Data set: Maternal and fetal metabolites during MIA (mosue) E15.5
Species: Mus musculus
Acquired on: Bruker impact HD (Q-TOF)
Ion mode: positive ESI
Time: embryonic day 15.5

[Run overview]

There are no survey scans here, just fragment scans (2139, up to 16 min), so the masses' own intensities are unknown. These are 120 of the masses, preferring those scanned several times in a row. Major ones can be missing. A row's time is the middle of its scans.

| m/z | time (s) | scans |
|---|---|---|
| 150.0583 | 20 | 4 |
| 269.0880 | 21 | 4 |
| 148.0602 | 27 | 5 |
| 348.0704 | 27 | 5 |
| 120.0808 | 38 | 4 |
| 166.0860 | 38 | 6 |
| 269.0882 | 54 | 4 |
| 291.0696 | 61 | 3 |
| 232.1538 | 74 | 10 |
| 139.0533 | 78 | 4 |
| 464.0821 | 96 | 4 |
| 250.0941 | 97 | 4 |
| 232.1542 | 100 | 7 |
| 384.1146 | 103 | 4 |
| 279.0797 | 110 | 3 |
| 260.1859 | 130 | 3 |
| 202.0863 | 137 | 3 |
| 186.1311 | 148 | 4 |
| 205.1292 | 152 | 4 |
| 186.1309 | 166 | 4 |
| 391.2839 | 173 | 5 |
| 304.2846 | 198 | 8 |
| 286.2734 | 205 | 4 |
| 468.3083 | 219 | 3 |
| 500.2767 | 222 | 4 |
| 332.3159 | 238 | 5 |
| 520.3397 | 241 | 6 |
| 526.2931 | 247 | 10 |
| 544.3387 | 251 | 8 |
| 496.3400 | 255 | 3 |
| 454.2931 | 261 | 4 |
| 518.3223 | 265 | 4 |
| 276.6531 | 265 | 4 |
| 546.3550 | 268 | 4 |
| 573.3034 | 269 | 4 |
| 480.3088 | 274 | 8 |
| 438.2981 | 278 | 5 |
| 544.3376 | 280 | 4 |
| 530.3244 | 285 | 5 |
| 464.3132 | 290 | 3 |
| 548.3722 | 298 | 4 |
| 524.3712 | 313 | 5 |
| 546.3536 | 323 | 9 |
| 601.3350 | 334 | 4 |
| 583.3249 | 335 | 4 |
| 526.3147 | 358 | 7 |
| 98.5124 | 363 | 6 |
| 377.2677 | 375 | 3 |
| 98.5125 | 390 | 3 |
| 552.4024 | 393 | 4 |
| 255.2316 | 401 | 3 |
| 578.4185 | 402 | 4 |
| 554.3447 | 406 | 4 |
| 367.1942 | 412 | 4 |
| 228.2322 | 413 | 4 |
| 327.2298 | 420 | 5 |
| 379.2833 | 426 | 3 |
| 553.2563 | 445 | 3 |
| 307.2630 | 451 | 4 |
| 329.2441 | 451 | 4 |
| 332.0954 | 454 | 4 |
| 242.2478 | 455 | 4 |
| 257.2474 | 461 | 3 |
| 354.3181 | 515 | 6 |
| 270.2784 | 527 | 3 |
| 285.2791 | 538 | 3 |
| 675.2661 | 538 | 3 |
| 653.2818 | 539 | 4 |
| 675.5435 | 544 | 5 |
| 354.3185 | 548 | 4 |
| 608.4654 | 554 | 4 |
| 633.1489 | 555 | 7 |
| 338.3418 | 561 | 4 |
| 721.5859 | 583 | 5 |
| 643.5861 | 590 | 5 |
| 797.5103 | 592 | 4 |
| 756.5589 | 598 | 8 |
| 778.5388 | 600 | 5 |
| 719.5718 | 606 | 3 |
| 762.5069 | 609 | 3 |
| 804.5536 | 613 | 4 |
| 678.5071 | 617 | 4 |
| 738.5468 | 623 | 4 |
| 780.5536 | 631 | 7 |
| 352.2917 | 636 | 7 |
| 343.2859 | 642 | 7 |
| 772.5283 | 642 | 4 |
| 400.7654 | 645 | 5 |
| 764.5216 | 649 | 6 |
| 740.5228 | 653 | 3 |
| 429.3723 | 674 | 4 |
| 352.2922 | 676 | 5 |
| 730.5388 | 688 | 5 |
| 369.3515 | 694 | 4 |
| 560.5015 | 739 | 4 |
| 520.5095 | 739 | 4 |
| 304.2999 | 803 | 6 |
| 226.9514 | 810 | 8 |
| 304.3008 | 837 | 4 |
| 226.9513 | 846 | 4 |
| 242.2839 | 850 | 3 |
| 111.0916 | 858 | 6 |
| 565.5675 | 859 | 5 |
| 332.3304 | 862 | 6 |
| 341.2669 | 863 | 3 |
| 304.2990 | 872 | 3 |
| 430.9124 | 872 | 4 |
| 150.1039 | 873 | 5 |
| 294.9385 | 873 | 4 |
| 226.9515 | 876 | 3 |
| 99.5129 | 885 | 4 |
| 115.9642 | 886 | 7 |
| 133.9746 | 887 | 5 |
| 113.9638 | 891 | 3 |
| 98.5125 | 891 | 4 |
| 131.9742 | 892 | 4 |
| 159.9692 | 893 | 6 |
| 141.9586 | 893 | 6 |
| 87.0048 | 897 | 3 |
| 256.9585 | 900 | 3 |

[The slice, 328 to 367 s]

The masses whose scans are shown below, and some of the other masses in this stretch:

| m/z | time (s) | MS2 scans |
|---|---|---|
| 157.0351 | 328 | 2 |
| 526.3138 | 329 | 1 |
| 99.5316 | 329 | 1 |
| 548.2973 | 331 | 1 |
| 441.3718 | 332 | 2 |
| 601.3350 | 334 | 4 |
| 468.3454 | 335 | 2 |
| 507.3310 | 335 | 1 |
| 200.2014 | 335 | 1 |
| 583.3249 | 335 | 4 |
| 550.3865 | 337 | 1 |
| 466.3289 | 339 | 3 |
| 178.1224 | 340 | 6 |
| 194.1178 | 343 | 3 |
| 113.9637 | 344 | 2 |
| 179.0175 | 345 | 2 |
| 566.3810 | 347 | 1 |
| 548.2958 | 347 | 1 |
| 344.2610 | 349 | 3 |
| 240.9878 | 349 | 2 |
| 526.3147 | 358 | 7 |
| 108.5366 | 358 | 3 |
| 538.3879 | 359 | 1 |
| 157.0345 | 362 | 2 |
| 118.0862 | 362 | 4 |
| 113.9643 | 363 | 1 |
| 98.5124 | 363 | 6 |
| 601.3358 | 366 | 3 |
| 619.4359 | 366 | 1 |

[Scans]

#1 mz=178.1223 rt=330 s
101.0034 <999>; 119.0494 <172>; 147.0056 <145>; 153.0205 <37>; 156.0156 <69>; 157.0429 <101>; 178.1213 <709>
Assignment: Ion formula C11H16NO+; adduct and structure open. This scan alone may not settle the call. Some main peaks are unassigned, so the spectrum may be mixed.

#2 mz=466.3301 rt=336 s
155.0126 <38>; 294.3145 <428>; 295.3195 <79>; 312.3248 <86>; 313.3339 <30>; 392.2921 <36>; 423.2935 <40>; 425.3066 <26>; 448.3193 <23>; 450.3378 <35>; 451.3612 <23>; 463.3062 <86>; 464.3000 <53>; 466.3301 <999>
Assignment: Likely the lipid LPE O-18:1 (C23H48NO6P, [M+H]+). (p = 0.85).
Peaks: 294.3145 C20H40N+; 312.3248 C20H42NO+; 392.2921 C20H43NO4P+; 448.3193 C23H47NO5P+; 466.3301 precursor

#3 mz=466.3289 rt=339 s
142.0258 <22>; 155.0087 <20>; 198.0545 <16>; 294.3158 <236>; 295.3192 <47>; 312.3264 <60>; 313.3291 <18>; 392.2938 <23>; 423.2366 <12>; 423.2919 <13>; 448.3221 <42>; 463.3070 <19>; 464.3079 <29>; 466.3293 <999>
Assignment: Likely the lipid LPE O-18:1 (C23H48NO6P, [M+H]+). This scan alone may not settle the call. (p = 0.76).
Peaks: 142.0258 C2H9NO4P+; 155.0087 C3H8O5P+; 294.3158 C20H40N+; 312.3264 C20H42NO+; 466.3293 precursor

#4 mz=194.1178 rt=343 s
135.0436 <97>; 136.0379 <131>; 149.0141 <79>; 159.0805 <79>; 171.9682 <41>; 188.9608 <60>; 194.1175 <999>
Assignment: C11H16NO2+; most likely C11H15NO2 as [M+H]+. No structure assigned. (p = 0.87).
Possible structures for C11H15NO2 [M+H]+ (probability): 12% 1,3-Benzodioxolylbutanamine, CCC(N)Cc1ccc2c(c1)OCO2; 3% CC(N)CCc1ccc2cc1OCO2; 85% other
Peaks: 135.0436 C8H7O2+; 136.0379 C7H6NO2+; 159.0805 C11H11O+; 194.1175 precursor

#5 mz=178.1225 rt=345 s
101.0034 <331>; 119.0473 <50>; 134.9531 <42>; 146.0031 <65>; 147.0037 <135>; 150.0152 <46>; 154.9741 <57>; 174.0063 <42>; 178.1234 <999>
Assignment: Best ion formula, uncertain: C11H16NO+. This scan alone may not settle the call.

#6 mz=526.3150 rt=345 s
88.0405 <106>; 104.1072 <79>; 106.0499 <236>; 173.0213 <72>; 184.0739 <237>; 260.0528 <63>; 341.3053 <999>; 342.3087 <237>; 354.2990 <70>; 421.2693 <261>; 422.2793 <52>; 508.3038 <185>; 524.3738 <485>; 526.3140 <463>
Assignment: [M+H]+ of LPS 18:0, C24H48NO9P. (p = 0.95).
Peaks: 104.1072 C5H14NO+; 106.0499 C3H8NO3+; 173.0213 C3H10O6P+; 341.3053 C21H41O3+; 354.2990 C21H40NO3+; 421.2693 C21H42O6P+; 508.3038 C24H47NO8P+; 526.3140 precursor

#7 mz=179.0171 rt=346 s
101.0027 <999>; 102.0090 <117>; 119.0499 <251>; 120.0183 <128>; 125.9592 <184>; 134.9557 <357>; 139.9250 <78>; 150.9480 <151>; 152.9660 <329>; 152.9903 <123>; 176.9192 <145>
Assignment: Best ion formula, uncertain: C4H12NaO2S2+. The call may need more than this one scan.

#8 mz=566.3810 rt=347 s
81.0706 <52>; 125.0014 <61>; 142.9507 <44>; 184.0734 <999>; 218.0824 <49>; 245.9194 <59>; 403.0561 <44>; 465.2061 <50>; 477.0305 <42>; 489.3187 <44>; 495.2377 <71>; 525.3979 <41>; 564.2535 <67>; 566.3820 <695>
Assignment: Ion formula C28H57NO8P+; adduct and structure open. (p = 0.94).
Peaks: 81.0706 C6H9+; 184.0734 C5H15NO4P+; 566.3820 precursor

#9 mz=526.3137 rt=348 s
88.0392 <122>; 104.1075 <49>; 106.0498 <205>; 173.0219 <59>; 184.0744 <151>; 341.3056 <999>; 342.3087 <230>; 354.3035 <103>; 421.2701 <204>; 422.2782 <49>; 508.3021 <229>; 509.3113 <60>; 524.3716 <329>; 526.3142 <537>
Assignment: [M+H]+ of LPS 18:0, C24H48NO9P. (p = 0.95).
Peaks: 88.0392 C3H6NO2+; 104.1075 C5H14NO+; 106.0498 C3H8NO3+; 341.3056 C21H41O3+; 421.2701 C21H42O6P+; 508.3021 C24H47NO8P+; 526.3142 precursor

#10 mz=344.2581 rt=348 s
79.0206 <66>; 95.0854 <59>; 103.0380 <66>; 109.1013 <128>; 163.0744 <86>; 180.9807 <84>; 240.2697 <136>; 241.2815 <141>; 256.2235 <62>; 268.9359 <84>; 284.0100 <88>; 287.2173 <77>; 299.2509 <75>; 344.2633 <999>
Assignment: Fragments with one fitting formula: 109.1013 C8H13+, 103.0380 C4H7O3+, 95.0854 C7H11+.

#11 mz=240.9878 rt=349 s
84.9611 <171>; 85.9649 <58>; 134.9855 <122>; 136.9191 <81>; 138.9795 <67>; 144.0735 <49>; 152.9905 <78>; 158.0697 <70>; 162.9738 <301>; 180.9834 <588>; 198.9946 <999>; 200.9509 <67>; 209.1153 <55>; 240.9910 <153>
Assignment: Likely inorganic or metal-containing ion. (p = 0.80)

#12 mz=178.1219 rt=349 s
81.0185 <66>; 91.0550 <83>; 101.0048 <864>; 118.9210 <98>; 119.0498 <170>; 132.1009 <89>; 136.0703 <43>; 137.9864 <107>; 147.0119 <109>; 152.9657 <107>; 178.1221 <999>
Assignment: Best ion formula, uncertain: C11H16NO+. This scan alone may not settle the call. Some main peaks are unassigned, so the spectrum may be mixed.

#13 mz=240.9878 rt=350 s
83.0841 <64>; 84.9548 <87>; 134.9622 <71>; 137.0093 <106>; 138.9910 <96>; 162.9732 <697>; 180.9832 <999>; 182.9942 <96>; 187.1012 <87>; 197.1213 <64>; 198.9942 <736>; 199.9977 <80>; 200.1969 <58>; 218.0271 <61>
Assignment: Likely inorganic or metal-containing ion. (p = 0.80)

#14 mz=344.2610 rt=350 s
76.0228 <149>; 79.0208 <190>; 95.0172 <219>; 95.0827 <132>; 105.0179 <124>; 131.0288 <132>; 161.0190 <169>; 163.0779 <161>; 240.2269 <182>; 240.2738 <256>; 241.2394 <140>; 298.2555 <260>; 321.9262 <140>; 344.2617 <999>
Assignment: Losses from the precursor: CH2O2 to 298.2555. Fragments with one fitting formula: 105.0179 C3H5O4+.

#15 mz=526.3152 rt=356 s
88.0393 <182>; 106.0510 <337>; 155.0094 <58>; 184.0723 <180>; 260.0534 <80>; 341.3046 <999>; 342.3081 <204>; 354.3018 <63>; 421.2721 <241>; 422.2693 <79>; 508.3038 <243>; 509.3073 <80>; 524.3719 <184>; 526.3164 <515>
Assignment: Losses from the precursor: H2O to 508.3038. Fragments with one fitting formula: 88.0393 C3H6NO2+.

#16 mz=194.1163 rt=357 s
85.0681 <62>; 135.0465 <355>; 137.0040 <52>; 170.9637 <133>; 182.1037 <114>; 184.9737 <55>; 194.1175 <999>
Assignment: Best ion formula, uncertain: C11H16NO2+. This scan alone may not settle the call.

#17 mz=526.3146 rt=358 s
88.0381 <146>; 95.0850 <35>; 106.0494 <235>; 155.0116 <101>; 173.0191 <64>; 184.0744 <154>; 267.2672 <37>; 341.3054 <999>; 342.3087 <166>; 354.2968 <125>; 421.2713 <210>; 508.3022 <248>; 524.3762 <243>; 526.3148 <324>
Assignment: [M+H]+ of LPS 18:0, C24H48NO9P. (p = 0.93).
Peaks: 88.0381 C3H6NO2+; 106.0494 C3H8NO3+; 173.0191 C3H10O6P+; 341.3054 C21H41O3+; 354.2968 C21H40NO3+; 421.2713 C21H42O6P+; 508.3022 C24H47NO8P+; 526.3148 precursor

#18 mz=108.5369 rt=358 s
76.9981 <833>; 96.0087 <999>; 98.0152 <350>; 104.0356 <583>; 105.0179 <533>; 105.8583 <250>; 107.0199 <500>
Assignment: Unknown.

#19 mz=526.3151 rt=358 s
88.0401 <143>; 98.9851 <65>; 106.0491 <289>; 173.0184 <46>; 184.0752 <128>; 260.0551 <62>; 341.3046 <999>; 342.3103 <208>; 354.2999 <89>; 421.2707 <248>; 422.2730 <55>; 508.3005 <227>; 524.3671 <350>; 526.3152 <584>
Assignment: [M+H]+ of LPS 18:0, C24H48NO9P. (p = 0.93).
Peaks: 106.0491 C3H8NO3+; 184.0752 C12H10NO+; 341.3046 C21H41O3+; 354.2999 C21H40NO3+; 421.2707 C21H42O6P+; 508.3005 C24H47NO8P+; 526.3152 precursor

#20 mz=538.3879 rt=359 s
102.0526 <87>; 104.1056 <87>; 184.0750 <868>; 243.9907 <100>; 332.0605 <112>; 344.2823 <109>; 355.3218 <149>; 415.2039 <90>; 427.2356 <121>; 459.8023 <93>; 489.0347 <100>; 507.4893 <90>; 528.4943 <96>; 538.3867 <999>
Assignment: Best ion formula, uncertain: C27H57NO7P+. (p = 0.61). Likely class: Glycerophospholipids.
Peaks: 104.1056 C5H14NO+; 184.0750 C12H10NO+; 355.3218 C25H41N+•; 538.3867 precursor

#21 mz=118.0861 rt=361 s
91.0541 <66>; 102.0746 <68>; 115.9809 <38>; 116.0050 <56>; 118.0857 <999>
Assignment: Ion formula C5H12NO2+; adduct and structure open.

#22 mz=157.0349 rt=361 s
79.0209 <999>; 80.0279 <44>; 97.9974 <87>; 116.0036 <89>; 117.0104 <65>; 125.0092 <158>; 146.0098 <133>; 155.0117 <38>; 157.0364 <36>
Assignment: Best ion formula, uncertain: C4H13O2S2+. (p = 0.89).
Peaks: 79.0209 C2H7OS+; 125.0092 C3H9OS2+

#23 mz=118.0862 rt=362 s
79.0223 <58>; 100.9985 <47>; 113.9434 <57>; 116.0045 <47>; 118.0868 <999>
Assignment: Ion formula C5H12NO2+; adduct and structure open.

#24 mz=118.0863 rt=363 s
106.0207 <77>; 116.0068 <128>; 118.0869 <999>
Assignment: Ion formula C5H12NO2+; adduct and structure open.

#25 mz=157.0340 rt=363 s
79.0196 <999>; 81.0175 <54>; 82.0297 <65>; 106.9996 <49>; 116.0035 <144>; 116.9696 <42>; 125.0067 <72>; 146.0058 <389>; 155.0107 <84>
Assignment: Best ion formula, uncertain: C4H13O2S2+. The call may need more than this one scan. Some main peaks are unassigned, so the spectrum may be mixed.

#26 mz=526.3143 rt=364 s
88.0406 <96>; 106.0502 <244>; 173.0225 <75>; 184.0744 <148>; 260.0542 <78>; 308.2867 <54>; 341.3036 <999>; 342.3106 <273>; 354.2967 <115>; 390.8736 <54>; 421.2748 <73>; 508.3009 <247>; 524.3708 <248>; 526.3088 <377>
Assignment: [M+H]+ of LPS 18:0, C24H48NO9P. (p = 0.91).
Peaks: 106.0502 C3H8NO3+; 341.3036 C21H41O3+; 354.2967 C21H40NO3+; 508.3009 C24H47NO8P+; 526.3088 precursor

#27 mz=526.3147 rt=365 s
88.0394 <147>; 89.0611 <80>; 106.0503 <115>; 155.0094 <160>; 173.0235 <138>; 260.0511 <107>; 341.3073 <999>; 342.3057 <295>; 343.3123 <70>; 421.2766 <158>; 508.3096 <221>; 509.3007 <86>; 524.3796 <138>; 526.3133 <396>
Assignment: Ion formula C24H49NO9P+; adduct and structure open.

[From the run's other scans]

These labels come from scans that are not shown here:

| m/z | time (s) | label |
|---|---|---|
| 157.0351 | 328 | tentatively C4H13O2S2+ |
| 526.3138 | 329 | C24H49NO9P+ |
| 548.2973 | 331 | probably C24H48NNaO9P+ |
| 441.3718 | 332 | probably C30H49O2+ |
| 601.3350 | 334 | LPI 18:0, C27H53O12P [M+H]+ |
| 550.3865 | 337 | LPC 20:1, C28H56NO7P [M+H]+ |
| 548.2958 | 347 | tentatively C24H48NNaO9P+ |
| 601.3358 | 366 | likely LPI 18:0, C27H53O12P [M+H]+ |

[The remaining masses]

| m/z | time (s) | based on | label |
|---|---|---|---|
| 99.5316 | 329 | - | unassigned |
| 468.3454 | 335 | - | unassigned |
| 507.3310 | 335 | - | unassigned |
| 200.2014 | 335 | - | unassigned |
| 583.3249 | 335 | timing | probably [M+H-H2O]+ of the molecule that gives 601.3350 (LPI 18:0) |
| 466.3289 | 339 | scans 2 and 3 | likely LPE O-18:1, C23H48NO6P [M+H]+ |
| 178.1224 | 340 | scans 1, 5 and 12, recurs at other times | probably C11H16NO+ (the spectrum may be mixed) (perhaps background, or a peak's tail) |
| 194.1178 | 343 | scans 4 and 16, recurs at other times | probably C11H15NO2 [M+H]+ (perhaps background, or a peak's tail) |
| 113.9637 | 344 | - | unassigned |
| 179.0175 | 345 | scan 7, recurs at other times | tentatively C4H12NaO2S2+ (perhaps background, or a peak's tail) |
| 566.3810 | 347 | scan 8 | C28H57NO8P+ |
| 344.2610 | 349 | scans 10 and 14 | unassigned |
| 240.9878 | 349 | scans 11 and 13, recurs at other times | probably an inorganic or metal-containing ion (perhaps background, or a peak's tail) |
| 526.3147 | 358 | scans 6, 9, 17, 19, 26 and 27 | LPS 18:0, C24H48NO9P [M+H]+ |
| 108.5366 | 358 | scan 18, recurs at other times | unassigned (perhaps background, or a peak's tail) |
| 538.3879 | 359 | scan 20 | tentatively C27H57NO7P+ |
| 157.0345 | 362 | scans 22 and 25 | tentatively C4H13O2S2+ |
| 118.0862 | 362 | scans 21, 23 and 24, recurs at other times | probably C5H12NO2+ (perhaps background, or a peak's tail) |
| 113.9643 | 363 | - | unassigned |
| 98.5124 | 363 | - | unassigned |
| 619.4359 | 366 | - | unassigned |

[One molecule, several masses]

- At 334 s, 2 masses probably come from one molecule, LPI 18:0 (C27H53O12P): 601.3350 [M+H]+ and 583.3249 [M+H-H2O]+.